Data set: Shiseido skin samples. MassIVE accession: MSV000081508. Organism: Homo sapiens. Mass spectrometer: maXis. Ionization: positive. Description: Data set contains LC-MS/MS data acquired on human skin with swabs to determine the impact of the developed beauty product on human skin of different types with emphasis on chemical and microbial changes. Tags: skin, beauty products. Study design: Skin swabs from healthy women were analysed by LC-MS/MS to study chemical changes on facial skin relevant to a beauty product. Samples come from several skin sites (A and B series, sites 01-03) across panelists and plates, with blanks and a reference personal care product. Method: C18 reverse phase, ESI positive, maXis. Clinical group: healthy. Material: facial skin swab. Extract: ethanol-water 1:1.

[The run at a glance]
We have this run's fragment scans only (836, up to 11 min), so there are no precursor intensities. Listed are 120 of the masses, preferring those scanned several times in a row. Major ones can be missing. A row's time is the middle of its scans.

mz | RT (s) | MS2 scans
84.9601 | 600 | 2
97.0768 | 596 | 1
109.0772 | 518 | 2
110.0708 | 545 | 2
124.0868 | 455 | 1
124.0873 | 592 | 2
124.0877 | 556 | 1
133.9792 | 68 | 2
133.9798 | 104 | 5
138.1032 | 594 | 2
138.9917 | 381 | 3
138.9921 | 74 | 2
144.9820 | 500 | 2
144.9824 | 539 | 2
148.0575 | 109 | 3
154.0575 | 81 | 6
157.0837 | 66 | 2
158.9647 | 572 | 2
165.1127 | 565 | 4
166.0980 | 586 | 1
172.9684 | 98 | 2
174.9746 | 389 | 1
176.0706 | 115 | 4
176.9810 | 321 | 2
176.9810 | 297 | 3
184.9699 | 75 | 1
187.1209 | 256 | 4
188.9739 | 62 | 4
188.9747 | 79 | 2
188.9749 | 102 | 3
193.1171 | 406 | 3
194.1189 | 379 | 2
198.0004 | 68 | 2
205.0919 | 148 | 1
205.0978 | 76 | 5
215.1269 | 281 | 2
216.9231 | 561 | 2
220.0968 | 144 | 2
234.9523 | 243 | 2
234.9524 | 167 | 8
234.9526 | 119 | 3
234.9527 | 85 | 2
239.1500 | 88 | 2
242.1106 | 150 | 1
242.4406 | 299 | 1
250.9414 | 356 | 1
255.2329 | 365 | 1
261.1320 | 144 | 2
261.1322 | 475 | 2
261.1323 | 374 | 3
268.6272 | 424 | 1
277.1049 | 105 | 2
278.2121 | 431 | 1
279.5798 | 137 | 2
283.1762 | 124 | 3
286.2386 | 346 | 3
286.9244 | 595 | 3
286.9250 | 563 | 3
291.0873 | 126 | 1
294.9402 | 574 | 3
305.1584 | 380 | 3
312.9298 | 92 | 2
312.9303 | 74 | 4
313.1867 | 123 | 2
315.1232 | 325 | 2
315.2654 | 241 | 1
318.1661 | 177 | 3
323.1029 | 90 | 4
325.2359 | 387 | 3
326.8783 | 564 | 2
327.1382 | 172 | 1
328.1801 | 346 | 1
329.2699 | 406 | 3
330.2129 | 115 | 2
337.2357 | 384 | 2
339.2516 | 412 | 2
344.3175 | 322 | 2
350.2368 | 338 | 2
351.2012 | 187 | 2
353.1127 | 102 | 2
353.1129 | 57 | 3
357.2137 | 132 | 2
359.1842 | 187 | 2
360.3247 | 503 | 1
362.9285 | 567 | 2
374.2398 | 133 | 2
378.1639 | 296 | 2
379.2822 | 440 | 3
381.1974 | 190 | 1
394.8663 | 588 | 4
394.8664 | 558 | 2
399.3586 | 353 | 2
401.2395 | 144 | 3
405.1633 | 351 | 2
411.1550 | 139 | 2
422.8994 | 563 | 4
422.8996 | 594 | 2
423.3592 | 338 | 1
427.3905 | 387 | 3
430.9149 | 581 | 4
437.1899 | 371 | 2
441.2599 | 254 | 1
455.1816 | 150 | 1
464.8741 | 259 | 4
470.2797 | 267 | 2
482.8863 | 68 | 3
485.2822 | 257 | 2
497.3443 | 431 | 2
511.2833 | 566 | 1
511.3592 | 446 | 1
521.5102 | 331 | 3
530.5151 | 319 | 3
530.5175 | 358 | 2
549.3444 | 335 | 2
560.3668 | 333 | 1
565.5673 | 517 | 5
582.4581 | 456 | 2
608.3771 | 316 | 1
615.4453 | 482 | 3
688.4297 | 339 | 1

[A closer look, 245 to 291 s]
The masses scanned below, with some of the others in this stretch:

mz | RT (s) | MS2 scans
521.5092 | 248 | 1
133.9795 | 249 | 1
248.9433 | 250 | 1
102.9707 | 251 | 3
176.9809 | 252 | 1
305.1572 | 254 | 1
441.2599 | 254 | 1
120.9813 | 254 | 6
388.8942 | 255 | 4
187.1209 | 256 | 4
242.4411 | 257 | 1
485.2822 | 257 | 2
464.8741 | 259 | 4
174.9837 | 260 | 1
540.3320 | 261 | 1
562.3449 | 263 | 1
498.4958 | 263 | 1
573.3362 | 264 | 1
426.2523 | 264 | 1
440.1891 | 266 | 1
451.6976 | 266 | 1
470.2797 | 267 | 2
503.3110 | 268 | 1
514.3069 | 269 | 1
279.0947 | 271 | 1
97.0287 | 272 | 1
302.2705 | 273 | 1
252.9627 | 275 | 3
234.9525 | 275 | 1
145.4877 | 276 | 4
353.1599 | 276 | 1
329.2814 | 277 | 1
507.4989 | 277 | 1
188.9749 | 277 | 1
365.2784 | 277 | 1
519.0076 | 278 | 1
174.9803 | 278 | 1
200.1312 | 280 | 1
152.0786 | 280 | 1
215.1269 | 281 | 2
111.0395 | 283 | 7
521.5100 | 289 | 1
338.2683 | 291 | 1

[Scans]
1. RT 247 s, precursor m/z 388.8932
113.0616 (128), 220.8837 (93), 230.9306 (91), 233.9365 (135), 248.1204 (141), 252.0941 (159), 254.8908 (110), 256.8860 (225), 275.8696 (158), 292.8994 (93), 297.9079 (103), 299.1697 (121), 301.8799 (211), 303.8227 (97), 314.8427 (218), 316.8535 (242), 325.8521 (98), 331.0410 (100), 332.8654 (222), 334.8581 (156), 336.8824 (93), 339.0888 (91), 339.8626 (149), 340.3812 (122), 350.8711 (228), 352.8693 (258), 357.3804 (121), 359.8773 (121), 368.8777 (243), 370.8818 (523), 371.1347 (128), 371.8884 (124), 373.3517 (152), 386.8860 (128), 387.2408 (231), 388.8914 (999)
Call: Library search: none. No formula scored well. Mass differences fit H2O to 370.8818, 2 H2O to 352.8693.

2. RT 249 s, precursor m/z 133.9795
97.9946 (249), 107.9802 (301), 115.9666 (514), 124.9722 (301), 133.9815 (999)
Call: Reads as inorganic or metal-containing ion. This scan alone may not settle the call. Confidence 0.77.

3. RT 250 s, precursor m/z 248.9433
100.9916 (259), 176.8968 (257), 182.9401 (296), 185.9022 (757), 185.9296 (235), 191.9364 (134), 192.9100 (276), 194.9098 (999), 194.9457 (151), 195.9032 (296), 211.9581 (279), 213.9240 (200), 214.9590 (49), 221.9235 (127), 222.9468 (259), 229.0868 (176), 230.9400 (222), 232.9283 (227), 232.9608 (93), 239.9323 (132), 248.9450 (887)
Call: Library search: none. Candidate ion formulas, none certain: C5H6BrN4OS+ 0.11. Mass differences fit 3 H2O to 194.9098.

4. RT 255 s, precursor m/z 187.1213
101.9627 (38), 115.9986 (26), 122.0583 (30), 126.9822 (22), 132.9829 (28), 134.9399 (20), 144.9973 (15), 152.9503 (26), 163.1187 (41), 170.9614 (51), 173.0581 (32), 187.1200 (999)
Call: Ion formula probably C10H16N2Na+. Another ion of the same compound would help confirm this.

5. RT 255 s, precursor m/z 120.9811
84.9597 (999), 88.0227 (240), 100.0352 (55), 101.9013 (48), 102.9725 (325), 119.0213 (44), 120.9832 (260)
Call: Likely calcium adduct ion: CaCH5O4+. This scan alone may not settle the call. Confidence 0.80.

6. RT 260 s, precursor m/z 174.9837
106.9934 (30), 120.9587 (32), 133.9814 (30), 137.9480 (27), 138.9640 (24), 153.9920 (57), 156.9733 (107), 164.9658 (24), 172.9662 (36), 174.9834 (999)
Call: Reads as inorganic or metal-containing ion. This scan alone may not settle the call. Confidence 0.73.

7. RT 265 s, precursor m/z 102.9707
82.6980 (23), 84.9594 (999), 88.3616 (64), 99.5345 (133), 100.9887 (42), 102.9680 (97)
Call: Reads as inorganic or metal-containing ion. This scan alone may not settle the call. Confidence 0.78.

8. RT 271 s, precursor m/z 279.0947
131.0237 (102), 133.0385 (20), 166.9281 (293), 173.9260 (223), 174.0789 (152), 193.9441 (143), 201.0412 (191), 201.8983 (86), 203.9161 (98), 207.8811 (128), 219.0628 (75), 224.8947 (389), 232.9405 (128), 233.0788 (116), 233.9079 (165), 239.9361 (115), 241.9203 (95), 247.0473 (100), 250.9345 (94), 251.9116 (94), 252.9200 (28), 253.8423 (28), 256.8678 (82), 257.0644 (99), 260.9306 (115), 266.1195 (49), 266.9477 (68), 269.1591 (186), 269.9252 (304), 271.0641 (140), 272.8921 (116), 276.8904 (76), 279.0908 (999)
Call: Ion formula probably C18H16OP+. This scan alone may not settle the call. Some main peaks are unassigned, so the spectrum may be mixed.

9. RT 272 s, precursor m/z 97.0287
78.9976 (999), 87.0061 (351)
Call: Ion formula probably C5H5O2+. This scan alone may not settle the call. Some main peaks are unassigned, so the spectrum may be mixed.

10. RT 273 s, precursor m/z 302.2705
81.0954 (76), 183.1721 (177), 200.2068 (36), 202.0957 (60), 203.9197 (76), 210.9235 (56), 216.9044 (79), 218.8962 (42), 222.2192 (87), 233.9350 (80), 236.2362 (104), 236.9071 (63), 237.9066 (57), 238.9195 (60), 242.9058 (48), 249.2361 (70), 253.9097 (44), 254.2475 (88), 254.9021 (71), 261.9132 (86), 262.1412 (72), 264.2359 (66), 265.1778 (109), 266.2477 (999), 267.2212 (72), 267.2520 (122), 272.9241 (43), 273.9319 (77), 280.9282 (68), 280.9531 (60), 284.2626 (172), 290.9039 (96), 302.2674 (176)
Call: Ion formula probably C17H36NO3+. Confidence 0.57.
Peaks:
  302.2674 precursor
  266.2477 C17H32NO+ (2 H2O lost)
  254.2475 C16H32NO+ (CH4O2 lost)
  236.2362 C16H30N+
  222.2192 C15H28N+

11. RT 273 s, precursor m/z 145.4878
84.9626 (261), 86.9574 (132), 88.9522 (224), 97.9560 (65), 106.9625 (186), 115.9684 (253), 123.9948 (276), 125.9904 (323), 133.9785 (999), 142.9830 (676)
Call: Reads as inorganic or metal-containing ion. Confidence 0.80.

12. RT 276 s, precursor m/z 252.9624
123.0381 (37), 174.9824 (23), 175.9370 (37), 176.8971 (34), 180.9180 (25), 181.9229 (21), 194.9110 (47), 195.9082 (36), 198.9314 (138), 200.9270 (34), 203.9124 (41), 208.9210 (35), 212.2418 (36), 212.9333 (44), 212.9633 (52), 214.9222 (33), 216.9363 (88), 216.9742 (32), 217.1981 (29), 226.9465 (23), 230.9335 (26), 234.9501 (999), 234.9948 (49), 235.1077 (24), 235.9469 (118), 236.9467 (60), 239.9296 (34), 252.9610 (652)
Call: Reads as inorganic or metal-containing ion. Confidence 0.80.

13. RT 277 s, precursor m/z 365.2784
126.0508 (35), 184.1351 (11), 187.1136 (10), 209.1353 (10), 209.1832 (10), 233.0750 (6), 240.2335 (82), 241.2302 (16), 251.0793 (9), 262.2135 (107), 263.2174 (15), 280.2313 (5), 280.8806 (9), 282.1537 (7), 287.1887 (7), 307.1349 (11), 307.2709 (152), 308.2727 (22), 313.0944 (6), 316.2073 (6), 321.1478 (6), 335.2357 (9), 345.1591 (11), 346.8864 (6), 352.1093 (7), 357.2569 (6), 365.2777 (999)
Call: Likely Lauramidopropyl betaine, CCCCCCCCCCCC(=O)NCCC[N+](C)(C)CC(=O)[O-] or a close isomer (C19H38N2O3, [M+Na]+). Confidence 0.89. Likely class: Carboxylic acids and derivatives.
Peaks:
  365.2777 precursor
  307.2709 C17H36N2NaO+ (C2H2O2 lost)
  262.2135 C15H29NNaO+
  241.2302 C14H29N2O+
  240.2335 C15H30NO+
  187.1136 C13H15O+
  184.1351 C10H18NO2+
  126.0508 C4H9NNaO2+

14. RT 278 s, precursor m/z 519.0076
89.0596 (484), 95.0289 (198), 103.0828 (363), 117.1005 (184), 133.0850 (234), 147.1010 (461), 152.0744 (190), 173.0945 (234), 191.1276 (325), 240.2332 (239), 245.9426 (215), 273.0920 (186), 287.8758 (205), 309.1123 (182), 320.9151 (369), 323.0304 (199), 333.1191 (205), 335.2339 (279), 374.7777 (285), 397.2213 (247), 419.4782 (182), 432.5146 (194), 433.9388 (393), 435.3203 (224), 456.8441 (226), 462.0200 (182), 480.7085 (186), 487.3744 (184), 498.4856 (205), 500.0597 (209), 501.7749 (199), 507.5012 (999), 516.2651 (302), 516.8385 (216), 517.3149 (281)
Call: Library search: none. No formula scored well.

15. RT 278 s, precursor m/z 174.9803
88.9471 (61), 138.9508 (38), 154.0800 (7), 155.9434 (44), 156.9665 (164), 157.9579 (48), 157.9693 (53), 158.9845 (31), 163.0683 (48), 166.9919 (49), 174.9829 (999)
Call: Reads as inorganic or metal-containing ion. This scan alone may not settle the call. Confidence 0.75.

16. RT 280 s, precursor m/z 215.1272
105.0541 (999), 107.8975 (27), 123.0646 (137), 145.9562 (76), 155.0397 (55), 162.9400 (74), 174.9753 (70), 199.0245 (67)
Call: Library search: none. Candidate ion formulas, none certain: C11H19O4+ 0.48.

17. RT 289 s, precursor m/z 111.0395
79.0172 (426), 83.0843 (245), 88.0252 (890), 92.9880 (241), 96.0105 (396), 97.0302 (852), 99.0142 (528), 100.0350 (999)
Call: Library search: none. No formula scored well.

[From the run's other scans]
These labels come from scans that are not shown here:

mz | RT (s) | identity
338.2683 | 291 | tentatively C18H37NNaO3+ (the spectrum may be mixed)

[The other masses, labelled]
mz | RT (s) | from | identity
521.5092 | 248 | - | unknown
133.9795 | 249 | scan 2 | probably an inorganic or metal-containing ion
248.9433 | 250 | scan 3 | unknown
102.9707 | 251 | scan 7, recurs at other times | probably an inorganic or metal-containing ion (perhaps background, or a peak's tail)
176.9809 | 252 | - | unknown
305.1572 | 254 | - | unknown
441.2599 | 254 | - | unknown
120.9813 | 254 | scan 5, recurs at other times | probably a calcium adduct ion (perhaps background, or a peak's tail)
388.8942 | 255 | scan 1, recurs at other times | unknown (perhaps background, or a peak's tail)
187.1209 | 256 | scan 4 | tentatively C10H16N2Na+
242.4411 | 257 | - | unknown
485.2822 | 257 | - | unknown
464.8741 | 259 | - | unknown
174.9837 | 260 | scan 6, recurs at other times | probably an inorganic or metal-containing ion (perhaps background, or a peak's tail)
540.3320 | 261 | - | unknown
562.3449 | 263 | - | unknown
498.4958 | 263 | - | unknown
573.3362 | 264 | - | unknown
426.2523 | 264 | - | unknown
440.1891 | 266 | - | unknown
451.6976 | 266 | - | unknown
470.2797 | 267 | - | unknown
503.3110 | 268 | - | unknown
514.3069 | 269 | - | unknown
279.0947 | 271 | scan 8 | tentatively C18H16OP+ (the spectrum may be mixed)
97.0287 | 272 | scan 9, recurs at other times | tentatively C5H5O2+ (the spectrum may be mixed) (perhaps background, or a peak's tail)
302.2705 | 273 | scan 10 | tentatively C17H36NO3+
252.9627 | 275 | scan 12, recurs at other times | probably an inorganic or metal-containing ion (perhaps background, or a peak's tail)
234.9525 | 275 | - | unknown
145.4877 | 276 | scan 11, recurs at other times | probably an inorganic or metal-containing ion (perhaps background, or a peak's tail)
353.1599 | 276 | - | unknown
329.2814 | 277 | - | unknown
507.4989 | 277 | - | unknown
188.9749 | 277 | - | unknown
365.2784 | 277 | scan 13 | likely Lauramidopropyl betaine or an isomer, C19H38N2O3 [M+Na]+, usually a lab contaminant
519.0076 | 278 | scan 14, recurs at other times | unknown (perhaps background, or a peak's tail)
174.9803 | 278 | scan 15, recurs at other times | probably an inorganic or metal-containing ion (perhaps background, or a peak's tail)
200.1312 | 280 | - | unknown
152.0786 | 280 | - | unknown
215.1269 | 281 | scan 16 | unknown
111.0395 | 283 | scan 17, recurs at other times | unknown (perhaps background, or a peak's tail)
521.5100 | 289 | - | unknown